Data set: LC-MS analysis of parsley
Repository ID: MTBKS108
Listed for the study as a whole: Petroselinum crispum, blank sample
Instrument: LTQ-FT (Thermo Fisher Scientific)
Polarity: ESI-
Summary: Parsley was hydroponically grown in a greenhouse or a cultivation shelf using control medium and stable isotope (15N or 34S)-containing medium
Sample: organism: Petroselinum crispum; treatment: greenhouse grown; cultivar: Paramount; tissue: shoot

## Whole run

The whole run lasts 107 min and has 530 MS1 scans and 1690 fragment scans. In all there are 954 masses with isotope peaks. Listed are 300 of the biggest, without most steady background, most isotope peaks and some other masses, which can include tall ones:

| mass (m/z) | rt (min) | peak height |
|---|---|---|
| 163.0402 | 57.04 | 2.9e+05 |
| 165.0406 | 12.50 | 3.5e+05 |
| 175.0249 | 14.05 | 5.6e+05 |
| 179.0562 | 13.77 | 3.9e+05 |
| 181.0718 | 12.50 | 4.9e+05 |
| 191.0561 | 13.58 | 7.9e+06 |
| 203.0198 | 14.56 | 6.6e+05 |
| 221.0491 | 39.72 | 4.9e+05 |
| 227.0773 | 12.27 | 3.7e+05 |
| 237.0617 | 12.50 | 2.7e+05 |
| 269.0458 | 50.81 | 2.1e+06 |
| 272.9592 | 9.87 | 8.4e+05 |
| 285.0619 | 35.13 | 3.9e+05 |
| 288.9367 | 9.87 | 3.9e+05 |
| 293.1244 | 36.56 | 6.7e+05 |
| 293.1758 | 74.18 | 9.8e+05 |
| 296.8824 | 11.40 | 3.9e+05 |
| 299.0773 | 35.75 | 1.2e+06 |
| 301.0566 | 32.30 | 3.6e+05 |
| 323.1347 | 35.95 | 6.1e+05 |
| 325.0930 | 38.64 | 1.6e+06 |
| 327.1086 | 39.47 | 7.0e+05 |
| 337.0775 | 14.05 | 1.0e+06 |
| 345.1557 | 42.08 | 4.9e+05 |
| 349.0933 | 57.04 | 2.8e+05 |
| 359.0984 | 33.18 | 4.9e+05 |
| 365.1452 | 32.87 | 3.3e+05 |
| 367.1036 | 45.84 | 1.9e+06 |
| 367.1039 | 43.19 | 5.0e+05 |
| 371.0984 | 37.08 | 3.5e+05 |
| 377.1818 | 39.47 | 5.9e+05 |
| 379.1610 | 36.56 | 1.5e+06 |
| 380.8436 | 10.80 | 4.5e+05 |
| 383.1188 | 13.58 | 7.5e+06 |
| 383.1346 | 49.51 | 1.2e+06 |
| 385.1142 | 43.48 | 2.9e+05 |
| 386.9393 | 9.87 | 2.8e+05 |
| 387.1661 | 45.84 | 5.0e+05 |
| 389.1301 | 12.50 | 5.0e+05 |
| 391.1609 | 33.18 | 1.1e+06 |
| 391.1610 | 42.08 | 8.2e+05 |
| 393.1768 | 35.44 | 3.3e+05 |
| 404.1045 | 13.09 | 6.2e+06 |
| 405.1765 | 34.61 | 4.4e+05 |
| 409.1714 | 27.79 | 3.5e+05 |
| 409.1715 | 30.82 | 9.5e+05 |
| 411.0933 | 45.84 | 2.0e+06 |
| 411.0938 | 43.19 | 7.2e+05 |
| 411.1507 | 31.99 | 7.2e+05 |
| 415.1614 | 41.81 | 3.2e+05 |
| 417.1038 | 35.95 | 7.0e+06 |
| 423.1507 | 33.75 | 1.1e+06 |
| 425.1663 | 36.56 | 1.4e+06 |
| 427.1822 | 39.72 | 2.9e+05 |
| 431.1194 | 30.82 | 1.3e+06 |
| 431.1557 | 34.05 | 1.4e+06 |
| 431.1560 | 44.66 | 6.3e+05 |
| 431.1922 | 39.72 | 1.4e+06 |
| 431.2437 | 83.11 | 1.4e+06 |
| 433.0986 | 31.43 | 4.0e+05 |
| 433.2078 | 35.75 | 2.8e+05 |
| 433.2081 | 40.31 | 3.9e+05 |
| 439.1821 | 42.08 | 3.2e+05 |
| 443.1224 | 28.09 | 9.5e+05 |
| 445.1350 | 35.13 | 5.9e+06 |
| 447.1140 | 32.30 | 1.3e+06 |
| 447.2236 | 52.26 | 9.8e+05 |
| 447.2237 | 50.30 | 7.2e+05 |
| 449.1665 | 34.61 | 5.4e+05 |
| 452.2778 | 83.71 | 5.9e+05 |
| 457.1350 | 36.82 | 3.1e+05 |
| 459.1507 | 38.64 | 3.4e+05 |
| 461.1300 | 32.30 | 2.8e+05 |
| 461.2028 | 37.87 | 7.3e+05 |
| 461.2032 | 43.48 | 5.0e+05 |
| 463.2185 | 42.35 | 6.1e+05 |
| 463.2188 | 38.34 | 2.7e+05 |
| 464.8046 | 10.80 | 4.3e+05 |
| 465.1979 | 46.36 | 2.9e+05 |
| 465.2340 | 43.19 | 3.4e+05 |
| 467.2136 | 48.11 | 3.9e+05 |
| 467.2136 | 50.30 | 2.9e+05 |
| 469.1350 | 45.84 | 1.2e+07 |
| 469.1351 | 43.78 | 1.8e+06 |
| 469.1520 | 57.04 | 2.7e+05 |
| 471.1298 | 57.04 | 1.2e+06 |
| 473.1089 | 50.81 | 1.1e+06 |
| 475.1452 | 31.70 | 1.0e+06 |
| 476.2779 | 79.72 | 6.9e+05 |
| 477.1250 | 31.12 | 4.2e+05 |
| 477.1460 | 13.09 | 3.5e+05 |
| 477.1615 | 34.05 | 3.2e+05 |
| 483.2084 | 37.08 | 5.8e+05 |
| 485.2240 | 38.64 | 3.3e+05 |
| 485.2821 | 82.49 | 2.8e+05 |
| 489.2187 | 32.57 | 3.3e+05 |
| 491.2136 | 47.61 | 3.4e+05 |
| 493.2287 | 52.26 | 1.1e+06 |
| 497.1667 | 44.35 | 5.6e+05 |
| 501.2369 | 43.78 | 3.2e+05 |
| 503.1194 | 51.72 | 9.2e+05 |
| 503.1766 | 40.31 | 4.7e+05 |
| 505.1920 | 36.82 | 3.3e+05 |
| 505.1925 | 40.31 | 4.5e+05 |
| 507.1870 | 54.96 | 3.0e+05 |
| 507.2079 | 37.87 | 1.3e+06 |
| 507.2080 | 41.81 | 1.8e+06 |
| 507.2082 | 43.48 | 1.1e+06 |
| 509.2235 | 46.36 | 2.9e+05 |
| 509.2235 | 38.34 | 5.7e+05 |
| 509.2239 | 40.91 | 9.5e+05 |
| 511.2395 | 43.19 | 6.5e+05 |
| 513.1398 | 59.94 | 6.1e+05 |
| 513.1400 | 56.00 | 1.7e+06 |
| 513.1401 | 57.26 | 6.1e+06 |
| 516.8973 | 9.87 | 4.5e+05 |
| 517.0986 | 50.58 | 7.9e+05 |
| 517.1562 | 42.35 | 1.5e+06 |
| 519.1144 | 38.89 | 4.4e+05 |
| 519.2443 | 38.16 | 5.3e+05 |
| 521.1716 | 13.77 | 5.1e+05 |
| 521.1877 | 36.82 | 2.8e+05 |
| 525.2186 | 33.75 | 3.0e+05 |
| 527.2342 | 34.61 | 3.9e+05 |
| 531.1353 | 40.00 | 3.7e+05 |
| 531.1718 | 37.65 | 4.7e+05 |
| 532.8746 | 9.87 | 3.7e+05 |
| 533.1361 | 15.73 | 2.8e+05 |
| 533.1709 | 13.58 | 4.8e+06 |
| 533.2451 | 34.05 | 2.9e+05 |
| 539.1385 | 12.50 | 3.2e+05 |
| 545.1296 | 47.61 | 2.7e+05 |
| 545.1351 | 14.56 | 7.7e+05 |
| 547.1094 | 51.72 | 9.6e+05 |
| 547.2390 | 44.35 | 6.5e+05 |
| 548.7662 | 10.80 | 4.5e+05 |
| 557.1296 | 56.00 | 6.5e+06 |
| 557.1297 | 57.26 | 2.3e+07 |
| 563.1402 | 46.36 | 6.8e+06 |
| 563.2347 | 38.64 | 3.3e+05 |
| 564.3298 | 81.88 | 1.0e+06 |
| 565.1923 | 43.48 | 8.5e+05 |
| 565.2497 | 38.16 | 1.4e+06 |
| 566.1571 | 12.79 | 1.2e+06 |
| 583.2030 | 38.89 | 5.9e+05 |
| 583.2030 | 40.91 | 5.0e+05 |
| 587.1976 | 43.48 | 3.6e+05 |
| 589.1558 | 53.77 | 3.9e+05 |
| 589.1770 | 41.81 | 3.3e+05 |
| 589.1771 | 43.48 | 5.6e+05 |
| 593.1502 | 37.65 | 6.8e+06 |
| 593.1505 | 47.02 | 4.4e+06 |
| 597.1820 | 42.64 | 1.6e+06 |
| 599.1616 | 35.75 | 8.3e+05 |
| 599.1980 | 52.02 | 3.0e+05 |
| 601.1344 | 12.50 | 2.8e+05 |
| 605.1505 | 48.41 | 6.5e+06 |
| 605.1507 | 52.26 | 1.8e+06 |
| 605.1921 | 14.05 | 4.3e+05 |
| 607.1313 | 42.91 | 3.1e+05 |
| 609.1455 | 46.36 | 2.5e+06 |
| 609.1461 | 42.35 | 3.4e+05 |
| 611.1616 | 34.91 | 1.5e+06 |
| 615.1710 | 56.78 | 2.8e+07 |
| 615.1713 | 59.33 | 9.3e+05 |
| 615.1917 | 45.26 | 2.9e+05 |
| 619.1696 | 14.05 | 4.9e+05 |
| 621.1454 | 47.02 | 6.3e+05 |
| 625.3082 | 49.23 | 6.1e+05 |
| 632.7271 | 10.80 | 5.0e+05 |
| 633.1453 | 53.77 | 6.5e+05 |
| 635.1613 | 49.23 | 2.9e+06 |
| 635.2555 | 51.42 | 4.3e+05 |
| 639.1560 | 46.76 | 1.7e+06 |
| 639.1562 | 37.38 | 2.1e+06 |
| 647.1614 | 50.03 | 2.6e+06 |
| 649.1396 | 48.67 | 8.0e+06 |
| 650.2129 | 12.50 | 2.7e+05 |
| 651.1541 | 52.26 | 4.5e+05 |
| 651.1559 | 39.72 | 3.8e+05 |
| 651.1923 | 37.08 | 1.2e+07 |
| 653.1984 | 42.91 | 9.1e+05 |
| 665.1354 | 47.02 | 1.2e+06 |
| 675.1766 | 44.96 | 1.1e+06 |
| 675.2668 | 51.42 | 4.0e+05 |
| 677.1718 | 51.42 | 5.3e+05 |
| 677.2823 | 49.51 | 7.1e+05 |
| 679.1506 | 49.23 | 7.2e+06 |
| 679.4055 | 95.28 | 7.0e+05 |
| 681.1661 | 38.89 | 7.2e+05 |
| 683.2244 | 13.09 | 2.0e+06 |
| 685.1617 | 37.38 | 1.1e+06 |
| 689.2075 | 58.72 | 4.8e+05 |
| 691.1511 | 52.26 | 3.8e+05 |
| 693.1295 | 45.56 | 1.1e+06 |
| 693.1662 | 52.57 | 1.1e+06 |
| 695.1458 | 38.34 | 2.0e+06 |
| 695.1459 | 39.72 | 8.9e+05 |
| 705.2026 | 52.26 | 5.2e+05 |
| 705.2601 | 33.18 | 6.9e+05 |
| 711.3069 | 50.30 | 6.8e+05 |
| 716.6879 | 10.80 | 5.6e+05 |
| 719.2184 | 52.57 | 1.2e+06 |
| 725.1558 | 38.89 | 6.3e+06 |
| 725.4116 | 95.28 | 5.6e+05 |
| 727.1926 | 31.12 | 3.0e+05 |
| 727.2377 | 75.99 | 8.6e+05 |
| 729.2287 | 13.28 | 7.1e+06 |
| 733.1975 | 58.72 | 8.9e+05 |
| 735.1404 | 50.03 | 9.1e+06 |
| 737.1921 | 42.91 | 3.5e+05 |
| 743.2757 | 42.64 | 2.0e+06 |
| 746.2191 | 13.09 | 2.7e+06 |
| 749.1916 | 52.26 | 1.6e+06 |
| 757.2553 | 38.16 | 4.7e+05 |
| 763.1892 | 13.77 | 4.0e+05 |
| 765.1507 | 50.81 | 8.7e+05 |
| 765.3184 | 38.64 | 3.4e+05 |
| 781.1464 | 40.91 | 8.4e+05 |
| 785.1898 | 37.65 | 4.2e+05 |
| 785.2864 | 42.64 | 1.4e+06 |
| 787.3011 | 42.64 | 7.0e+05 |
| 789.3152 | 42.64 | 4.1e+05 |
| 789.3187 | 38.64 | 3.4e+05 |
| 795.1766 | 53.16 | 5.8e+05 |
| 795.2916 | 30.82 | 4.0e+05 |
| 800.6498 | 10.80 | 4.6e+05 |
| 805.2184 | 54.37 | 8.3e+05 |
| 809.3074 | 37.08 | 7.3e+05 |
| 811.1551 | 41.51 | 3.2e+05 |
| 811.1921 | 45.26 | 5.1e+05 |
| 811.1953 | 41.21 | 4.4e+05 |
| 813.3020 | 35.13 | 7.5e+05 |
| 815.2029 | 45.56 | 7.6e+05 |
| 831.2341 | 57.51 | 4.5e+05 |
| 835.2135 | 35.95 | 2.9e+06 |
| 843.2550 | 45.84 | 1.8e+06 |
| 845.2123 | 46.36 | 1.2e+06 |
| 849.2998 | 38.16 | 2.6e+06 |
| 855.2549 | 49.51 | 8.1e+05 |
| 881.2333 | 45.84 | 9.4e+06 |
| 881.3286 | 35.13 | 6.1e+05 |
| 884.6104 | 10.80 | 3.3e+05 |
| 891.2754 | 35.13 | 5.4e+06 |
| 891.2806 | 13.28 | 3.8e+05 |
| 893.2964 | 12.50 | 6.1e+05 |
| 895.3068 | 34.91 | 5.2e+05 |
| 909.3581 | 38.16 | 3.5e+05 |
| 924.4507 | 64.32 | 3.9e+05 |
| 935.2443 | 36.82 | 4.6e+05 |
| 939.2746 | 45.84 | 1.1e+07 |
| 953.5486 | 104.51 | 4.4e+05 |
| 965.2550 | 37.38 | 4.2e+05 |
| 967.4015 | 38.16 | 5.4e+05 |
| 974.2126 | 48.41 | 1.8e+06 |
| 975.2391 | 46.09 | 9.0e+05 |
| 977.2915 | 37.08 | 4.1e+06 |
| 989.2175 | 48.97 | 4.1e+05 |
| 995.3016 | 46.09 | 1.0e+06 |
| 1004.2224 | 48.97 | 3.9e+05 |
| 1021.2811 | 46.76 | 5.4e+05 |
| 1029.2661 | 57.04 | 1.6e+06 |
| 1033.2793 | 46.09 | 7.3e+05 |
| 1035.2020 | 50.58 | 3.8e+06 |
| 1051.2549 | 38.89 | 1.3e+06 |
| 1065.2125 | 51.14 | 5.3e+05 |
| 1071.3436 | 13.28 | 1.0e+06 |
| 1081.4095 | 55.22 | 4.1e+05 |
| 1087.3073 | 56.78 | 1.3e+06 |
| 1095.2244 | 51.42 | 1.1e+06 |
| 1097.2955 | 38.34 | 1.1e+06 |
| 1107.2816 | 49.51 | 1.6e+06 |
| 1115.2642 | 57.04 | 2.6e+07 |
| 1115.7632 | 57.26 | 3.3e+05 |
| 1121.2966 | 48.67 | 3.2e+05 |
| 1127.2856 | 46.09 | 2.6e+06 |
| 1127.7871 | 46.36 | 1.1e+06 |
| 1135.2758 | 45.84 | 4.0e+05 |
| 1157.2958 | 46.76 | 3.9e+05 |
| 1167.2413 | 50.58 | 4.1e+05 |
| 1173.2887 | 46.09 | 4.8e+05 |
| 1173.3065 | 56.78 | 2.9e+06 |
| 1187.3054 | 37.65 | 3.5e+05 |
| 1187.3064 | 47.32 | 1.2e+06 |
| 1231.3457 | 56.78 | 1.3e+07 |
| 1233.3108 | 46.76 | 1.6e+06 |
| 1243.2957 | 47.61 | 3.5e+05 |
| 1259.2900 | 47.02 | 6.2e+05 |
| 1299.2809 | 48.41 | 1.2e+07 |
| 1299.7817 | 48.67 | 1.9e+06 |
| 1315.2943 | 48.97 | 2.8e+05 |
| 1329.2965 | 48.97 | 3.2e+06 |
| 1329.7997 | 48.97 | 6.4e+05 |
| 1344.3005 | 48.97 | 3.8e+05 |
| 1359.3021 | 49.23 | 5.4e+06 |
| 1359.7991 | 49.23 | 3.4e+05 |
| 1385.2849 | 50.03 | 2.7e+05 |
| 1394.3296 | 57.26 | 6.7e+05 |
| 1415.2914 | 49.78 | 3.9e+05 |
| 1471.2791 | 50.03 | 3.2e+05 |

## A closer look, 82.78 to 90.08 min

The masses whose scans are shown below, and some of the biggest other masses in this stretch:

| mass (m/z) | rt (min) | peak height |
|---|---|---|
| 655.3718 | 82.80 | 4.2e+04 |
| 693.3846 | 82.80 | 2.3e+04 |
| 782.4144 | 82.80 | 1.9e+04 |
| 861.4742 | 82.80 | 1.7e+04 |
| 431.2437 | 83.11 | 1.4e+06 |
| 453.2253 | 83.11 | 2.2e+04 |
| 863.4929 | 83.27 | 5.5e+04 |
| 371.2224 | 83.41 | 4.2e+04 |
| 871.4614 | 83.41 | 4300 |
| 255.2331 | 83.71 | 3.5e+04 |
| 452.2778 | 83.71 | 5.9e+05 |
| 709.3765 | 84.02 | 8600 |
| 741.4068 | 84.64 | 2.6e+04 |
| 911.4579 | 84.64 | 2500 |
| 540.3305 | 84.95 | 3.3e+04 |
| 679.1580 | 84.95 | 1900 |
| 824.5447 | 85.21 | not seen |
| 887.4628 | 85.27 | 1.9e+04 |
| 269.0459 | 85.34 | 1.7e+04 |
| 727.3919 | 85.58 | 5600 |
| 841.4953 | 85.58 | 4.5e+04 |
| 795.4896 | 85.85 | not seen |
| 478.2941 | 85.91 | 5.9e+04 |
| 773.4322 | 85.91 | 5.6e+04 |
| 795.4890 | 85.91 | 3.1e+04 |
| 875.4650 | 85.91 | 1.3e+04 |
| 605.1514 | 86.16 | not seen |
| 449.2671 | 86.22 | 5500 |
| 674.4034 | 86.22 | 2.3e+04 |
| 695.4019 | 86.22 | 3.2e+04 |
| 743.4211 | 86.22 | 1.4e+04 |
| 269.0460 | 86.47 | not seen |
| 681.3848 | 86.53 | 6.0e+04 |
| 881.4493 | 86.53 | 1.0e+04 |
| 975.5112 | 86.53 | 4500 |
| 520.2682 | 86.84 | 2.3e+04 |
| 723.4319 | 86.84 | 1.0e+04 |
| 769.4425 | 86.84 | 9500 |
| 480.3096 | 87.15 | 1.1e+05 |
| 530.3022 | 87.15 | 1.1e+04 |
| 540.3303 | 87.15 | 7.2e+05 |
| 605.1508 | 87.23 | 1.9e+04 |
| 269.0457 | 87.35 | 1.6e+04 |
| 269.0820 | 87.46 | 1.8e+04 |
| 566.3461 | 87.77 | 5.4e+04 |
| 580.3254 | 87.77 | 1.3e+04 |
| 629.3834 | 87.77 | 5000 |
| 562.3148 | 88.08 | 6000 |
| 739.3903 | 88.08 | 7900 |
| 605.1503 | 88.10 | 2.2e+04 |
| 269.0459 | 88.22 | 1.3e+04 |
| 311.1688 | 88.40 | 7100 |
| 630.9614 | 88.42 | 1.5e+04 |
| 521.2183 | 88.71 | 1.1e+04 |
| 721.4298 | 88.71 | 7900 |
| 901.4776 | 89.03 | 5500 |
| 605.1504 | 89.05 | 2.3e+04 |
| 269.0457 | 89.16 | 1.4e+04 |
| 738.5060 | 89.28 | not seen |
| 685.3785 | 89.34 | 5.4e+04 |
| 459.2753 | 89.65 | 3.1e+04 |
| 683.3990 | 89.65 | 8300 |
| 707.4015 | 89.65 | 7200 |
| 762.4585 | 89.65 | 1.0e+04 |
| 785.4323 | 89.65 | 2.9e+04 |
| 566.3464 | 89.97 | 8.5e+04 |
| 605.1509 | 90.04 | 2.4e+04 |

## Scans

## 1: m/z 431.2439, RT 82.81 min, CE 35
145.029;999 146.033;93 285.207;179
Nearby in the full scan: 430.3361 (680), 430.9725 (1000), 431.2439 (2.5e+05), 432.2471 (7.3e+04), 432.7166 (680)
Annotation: Ion C25H35O6-, likely [M-H]- of C25H36O6; structure open.
Assigned peaks: 145.029 C9H5O2-; 285.207 C16H29O4- (loss of C9H6O2)

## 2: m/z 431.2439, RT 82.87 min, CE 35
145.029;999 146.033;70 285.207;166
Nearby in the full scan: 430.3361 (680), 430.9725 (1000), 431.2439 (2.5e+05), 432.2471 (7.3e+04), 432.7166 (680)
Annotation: Ion C25H35O6-, likely [M-H]- of C25H36O6; structure open.
Assigned peaks: 145.029 C9H5O2-; 285.207 C16H29O4- (loss of C9H6O2)

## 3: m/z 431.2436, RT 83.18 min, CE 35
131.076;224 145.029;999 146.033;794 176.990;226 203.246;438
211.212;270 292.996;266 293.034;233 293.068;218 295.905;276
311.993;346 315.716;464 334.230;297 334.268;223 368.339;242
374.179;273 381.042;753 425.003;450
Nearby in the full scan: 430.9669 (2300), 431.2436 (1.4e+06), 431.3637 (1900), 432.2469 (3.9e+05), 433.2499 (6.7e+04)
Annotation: Tentative composition C25H35O6-. Some main peaks are unassigned, so the spectrum may be mixed.

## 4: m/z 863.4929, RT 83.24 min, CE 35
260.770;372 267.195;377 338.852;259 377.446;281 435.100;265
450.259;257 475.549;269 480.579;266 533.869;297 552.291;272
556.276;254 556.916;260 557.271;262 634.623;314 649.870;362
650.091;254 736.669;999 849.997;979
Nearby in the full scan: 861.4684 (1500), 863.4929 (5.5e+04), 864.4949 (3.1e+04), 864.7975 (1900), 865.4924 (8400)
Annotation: Tentative composition C43H76O15P-. Some main peaks are unassigned, so the spectrum may be mixed.

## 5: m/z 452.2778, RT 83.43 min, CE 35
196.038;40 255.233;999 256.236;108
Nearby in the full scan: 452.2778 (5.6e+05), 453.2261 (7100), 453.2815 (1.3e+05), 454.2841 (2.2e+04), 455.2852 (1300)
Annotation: Likely the lipid LPE 16:0 (C21H44NO7P, [M-H]-).
Assigned peaks: 196.038 C5H11NO5P-; 255.233 C16H31O2- (loss of C5H12NO5P)

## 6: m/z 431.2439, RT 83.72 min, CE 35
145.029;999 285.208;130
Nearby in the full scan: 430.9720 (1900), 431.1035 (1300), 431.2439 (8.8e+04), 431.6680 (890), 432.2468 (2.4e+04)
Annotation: Ion C25H35O6-, likely [M-H]- of C25H36O6; structure open.
Assigned peaks: 145.029 C9H5O2-; 285.208 C16H29O4- (loss of C9H6O2)

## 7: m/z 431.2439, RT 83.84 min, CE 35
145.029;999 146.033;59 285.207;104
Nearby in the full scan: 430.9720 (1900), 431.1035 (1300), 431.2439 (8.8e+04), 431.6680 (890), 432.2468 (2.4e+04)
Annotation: Ion C25H35O6-, likely [M-H]- of C25H36O6; structure open.
Assigned peaks: 145.029 C9H5O2-; 285.207 C16H29O4- (loss of C9H6O2)

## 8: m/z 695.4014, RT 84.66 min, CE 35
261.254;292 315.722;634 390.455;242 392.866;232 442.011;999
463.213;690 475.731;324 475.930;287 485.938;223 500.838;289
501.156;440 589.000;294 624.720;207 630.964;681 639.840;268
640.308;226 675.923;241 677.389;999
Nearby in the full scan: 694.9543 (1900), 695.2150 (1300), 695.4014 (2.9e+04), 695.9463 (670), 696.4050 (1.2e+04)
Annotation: Tentative composition C37H59O12-. Some main peaks are unassigned, so the spectrum may be mixed.

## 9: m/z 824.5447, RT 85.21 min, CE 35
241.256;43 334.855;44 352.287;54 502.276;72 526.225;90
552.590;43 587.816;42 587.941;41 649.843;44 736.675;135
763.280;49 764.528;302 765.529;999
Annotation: Likely the lipid PE 38:5 (C43H76NO8P, [M+CH3COO]-).
Assigned peaks: 352.287 C21H38NO3-; 765.529 C43H76NO8P-•

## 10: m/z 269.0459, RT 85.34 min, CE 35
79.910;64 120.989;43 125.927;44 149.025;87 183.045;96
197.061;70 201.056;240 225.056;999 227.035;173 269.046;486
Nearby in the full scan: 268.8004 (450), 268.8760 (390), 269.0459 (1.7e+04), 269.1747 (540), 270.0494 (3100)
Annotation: Ion C15H9O5-, likely [M-H]- of C15H10O5; structure open.
Assigned peaks: 149.025 C8H5O3- (loss of C7H4O2); 183.045 C12H7O2- (loss of C3H2O3); 197.061 C13H9O2- (loss of C2O3); 225.056 C14H9O3- (loss of CO2); 227.035 C13H7O4- (loss of C2H2O); 269.046 C15H9O5- (precursor)
Structure candidates for C15H10O5 [M-H]-, most likely first: 3-(2,4-dihydroxyphenyl)-7-hydroxychromen-2-one, O=c1oc2cc(O)ccc2cc1-c1ccc(O)cc1O (in silico): 5%; Pelargonidin, [O-]c1cc2c(O)cc(O)cc2[o+]c1-c1ccc(O)cc1: 5%; 6,8-dihydroxy-3-(4-hydroxyphenyl)isochromen-1-one, O=c1oc(-c2ccc(O)cc2)cc2cc(O)cc(O)c12: 4%; other: 86%

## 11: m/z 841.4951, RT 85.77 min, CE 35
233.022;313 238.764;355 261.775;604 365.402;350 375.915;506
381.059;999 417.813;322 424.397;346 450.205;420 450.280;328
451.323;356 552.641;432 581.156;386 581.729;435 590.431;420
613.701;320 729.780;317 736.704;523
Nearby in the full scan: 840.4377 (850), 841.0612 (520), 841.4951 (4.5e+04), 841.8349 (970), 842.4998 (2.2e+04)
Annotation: Tentative composition C44H73O15-. This ion alone may not settle the call. Some main peaks are unassigned, so the spectrum may be mixed.

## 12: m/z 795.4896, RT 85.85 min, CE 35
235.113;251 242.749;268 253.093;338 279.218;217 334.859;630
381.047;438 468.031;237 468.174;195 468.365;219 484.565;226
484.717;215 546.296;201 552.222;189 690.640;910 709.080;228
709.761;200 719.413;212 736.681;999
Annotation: Tentative composition C43H71O13-. This scan alone may not settle the call. Some main peaks are unassigned, so the spectrum may be mixed.

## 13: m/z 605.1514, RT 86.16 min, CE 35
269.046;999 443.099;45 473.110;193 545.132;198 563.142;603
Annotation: Composition C28H29O15-; not identified further.
Assigned peaks: 269.046 C15H9O5-; 443.099 C22H19O10- (loss of C6H10O5); 473.110 C23H21O11- (loss of C5H8O4); 545.132 C26H25O13- (loss of C2H4O2); 563.142 C26H27O14- (loss of C2H2O)

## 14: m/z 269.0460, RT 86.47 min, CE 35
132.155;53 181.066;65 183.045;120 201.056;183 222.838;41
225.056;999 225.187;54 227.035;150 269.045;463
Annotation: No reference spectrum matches. Tentative formulas, best first: C15H9O5- 0.71. The first would be C15H10O5 as [M-H]-. Under C15H9O5-: assigned product ions: 227.035 C13H7O4-, 225.056 C14H9O3-, 183.045 C12H7O2-, 181.066 C13H9O-. Precursor loses C2H2O to 227.035, CO2 to 225.056, C3H2O3 to 183.045.

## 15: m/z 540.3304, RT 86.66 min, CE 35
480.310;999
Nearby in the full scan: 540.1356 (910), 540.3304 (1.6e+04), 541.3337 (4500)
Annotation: Composition C25H51NO9P-; not identified further. This scan alone may not settle the call.
Assigned peaks: 480.310 C23H47NO7P- (loss of C2H4O2)

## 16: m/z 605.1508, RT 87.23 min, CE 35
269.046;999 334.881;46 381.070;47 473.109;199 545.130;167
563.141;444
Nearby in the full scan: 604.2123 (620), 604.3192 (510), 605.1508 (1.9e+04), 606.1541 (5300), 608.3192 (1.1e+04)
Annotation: Composition C28H29O15-; not identified further.
Assigned peaks: 269.046 C15H9O5-; 473.109 C23H21O11- (loss of C5H8O4); 545.130 C26H25O13- (loss of C2H4O2); 563.141 C26H27O14- (loss of C2H2O)

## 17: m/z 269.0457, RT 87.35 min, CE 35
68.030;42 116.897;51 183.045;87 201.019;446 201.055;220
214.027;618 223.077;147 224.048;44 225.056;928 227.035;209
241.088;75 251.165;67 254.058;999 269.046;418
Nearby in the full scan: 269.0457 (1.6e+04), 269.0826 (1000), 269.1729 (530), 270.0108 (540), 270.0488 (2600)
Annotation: Composition C15H9O5-; not identified further.
Assigned peaks: 183.045 C12H7O2- (loss of C3H2O3); 225.056 C14H9O3- (loss of CO2); 227.035 C13H7O4- (loss of C2H2O); 269.046 C15H9O5- (precursor)
Structure candidates for C15H10O5 [M-H]-, most likely first: 2'-Hydroxydaidzein, O=c1c(-c2ccc(O)cc2O)coc2cc(O)ccc12: 9%; 3,5,7-trihydroxy-2-(4-hydroxyphenyl)inden-1-one, O=C1C(c2ccc(O)cc2)=C(O)c2cc(O)cc(O)c21: 6%; 4,5,7-trihydroxy-3-phenylchromen-2-one, O=c1oc2cc(O)cc(O)c2c(O)c1-c1ccccc1: 4%; other: 81%

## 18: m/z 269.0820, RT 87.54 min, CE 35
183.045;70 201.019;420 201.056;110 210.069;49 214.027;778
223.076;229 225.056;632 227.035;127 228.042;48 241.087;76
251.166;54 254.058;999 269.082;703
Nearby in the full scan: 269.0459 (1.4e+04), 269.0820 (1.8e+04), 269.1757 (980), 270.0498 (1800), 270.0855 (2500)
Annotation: Composition C16H13O4-; not identified further.
Assigned peaks: 183.045 C12H7O2- (loss of C4H6O2); 201.056 C12H9O3- (loss of C4H4O); 223.076 C15H11O2- (loss of CH2O2); 225.056 C14H9O3- (loss of C2H4O); 227.035 C13H7O4- (loss of C3H6); 241.087 C15H13O3- (loss of CO); 254.058 C15H10O4-•; 269.082 C16H13O4- (precursor)

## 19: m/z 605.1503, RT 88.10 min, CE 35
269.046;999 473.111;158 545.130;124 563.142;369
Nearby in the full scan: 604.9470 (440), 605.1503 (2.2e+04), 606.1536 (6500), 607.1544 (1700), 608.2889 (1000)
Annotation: Composition C28H29O15-; not identified further.
Assigned peaks: 269.046 C15H9O5-; 473.111 C23H21O11- (loss of C5H8O4); 545.130 C26H25O13- (loss of C2H4O2); 563.142 C26H27O14- (loss of C2H2O)

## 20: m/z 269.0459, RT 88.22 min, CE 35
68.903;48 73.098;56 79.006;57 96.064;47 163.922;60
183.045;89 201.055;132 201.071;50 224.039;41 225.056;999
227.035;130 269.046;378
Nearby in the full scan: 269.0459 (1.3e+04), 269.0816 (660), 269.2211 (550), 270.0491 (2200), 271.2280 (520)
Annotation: Ion C15H9O5-, likely [M-H]- of C15H10O5; structure open.
Assigned peaks: 183.045 C12H7O2- (loss of C3H2O3); 225.056 C14H9O3- (loss of CO2); 227.035 C13H7O4- (loss of C2H2O); 269.046 C15H9O5- (precursor)
Structure candidates for C15H10O5 [M-H]-, most likely first: 2'-Hydroxydaidzein, O=c1c(-c2ccc(O)cc2O)coc2cc(O)ccc12: 23%; 4,5,7-trihydroxy-3-phenylchromen-2-one, O=c1oc2cc(O)cc(O)c2c(O)c1-c1ccccc1: 8%; 3,5,7-trihydroxy-2-(4-hydroxyphenyl)inden-1-one, O=C1C(c2ccc(O)cc2)=C(O)c2cc(O)cc(O)c21: 7%; other: 62%

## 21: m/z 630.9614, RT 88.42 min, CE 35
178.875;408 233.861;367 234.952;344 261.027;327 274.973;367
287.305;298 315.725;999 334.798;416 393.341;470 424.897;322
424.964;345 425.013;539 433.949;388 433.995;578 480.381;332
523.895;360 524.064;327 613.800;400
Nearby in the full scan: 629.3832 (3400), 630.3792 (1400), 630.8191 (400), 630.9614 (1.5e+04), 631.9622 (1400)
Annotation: Reads as inorganic or metal-containing ion.

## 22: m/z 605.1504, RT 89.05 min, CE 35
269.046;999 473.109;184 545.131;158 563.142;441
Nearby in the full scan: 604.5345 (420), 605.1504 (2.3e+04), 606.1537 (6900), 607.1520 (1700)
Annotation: Composition C28H29O15-; not identified further.
Assigned peaks: 269.046 C15H9O5-; 473.109 C23H21O11- (loss of C5H8O4); 545.131 C26H25O13- (loss of C2H4O2); 563.142 C26H27O14- (loss of C2H2O)

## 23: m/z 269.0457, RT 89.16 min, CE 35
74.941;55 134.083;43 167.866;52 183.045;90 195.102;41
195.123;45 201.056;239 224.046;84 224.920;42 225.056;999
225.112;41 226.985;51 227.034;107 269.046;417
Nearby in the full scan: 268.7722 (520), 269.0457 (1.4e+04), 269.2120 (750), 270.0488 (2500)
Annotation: Ion C15H9O5-, likely [M-H]- of C15H10O5; structure open.
Assigned peaks: 183.045 C12H7O2- (loss of C3H2O3); 225.056 C14H9O3- (loss of CO2); 227.034 C13H7O4- (loss of C2H2O); 269.046 C15H9O5- (precursor)
Structure candidates for C15H10O5 [M-H]-, most likely first: 2'-Hydroxydaidzein, O=c1c(-c2ccc(O)cc2O)coc2cc(O)ccc12: 10%; 3,5,7-trihydroxy-2-(4-hydroxyphenyl)inden-1-one, O=C1C(c2ccc(O)cc2)=C(O)c2cc(O)cc(O)c21: 7%; Emodin, Cc1cc(O)c2c(c1)C(=O)c1cc(O)cc(O)c1C2=O: 7%; Apigenin, O=c1cc(-c2ccc(O)cc2)oc2cc(O)cc(O)c12: 7%; 4,5,7-trihydroxy-3-phenylchromen-2-one, O=c1oc2cc(O)cc(O)c2c(O)c1-c1ccccc1: 5%; other: 64%

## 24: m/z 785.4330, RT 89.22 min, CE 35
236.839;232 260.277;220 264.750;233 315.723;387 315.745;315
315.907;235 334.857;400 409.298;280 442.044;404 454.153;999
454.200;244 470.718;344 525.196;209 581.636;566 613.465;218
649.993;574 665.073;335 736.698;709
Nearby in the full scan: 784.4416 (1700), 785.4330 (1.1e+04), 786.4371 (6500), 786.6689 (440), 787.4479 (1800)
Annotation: Tentative composition C40H65O15-. Some main peaks are unassigned, so the spectrum may be mixed.

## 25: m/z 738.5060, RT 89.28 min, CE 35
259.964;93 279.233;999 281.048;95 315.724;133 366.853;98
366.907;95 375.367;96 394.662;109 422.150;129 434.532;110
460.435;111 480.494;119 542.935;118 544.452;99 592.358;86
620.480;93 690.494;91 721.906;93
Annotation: Tentatively the lipid PE 36:4 (C41H74NO8P, [M-H]-).
Assigned peaks: 279.233 C18H31O2-; 460.435 C27H58NO4-; 620.480 C37H67NO4P- (loss of C4H6O4)

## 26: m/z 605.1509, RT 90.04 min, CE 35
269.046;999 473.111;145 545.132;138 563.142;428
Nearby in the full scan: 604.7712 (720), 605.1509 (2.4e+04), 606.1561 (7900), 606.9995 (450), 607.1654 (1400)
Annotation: Composition C28H29O15-; not identified further.
Assigned peaks: 269.046 C15H9O5-; 473.111 C23H21O11- (loss of C5H8O4); 545.132 C26H25O13- (loss of C2H4O2); 563.142 C26H27O14- (loss of C2H2O)

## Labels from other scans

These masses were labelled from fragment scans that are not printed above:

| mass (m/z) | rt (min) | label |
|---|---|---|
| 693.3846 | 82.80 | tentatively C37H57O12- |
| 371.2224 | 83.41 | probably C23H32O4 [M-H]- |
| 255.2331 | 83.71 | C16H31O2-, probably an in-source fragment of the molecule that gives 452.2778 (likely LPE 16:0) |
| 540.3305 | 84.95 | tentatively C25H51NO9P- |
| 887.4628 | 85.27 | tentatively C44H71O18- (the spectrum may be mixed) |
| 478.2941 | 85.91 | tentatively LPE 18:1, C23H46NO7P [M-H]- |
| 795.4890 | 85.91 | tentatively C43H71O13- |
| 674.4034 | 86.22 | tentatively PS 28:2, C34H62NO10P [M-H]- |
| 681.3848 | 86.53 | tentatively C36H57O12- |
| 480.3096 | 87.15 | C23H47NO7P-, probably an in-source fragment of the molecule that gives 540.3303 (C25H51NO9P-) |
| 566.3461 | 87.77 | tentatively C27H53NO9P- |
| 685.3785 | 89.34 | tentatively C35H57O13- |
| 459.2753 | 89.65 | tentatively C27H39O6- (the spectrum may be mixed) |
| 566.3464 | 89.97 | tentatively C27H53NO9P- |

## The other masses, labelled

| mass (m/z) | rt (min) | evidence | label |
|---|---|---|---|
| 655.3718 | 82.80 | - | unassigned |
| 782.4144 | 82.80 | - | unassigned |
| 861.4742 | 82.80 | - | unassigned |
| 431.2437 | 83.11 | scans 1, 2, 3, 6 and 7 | probably C25H36O6 [M-H]- |
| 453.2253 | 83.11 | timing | probably [M+Na-2H]- of the molecule that gives 431.2437 (C25H36O6) |
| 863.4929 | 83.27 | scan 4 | tentatively C43H76O15P- (the spectrum may be mixed) |
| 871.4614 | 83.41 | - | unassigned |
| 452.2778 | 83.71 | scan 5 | likely LPE 16:0, C21H44NO7P [M-H]- |
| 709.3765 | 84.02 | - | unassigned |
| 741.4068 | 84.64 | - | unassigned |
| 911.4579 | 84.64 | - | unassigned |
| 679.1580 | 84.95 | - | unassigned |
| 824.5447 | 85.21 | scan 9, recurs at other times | likely PE 38:5, C43H76NO8P [M+CH3COO]- (not in the survey scan, so doubtful) (perhaps background, or a peak's tail) |
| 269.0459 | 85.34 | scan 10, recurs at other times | probably C15H10O5 [M-H]- (perhaps background, or a peak's tail) |
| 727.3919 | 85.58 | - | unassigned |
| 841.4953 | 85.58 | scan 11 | tentatively C44H73O15- (the spectrum may be mixed) |
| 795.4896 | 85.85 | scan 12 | tentatively C43H71O13- (the spectrum may be mixed) (not in the survey scan, so doubtful) |
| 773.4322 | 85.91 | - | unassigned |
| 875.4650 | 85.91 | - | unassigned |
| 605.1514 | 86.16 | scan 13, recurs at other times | C28H29O15- (not in the survey scan, so doubtful) (perhaps background, or a peak's tail) |
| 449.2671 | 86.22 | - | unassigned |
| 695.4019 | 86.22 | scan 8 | tentatively C37H59O12- (the spectrum may be mixed) |
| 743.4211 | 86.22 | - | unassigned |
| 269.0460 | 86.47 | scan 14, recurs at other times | unassigned (perhaps background, or a peak's tail) |
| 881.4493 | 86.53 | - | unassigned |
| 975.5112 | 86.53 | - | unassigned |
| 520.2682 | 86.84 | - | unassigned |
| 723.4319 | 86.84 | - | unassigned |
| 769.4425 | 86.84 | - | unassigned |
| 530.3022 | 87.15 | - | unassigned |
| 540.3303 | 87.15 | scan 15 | probably C25H51NO9P- |
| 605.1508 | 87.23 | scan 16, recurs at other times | C28H29O15- (perhaps background, or a peak's tail) |
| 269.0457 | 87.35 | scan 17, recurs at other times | C15H9O5- (perhaps background, or a peak's tail) |
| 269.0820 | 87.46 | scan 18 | C16H13O4- |
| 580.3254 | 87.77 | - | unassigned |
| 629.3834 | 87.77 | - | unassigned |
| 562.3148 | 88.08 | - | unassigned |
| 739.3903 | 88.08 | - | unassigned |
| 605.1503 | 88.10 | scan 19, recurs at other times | C28H29O15- (perhaps background, or a peak's tail) |
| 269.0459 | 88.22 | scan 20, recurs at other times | probably C15H10O5 [M-H]- (perhaps background, or a peak's tail) |
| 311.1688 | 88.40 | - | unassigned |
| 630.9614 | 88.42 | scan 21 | probably an inorganic or metal-containing ion |
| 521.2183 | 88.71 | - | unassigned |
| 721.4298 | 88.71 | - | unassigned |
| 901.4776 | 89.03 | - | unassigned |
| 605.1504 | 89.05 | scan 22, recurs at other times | C28H29O15- (perhaps background, or a peak's tail) |
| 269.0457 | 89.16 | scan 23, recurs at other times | probably C15H10O5 [M-H]- (perhaps background, or a peak's tail) |
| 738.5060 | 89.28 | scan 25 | tentatively PE 36:4, C41H74NO8P [M-H]- (not in the survey scan, so doubtful) |
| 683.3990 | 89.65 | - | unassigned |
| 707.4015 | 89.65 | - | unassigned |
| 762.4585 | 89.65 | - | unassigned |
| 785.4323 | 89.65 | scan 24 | tentatively C40H65O15- (the spectrum may be mixed) |
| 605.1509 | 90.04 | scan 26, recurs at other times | C28H29O15- (perhaps background, or a peak's tail) |

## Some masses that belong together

- At 83.11 min, 2 masses probably come from one molecule, C25H36O6: 431.2437 [M-H]- and 453.2253 [M+Na-2H]-.
- At 83.71 min, 2 masses probably come from one molecule, likely LPE 16:0 (C21H44NO7P): 452.2778 [M-H]- and 255.2331 fragment.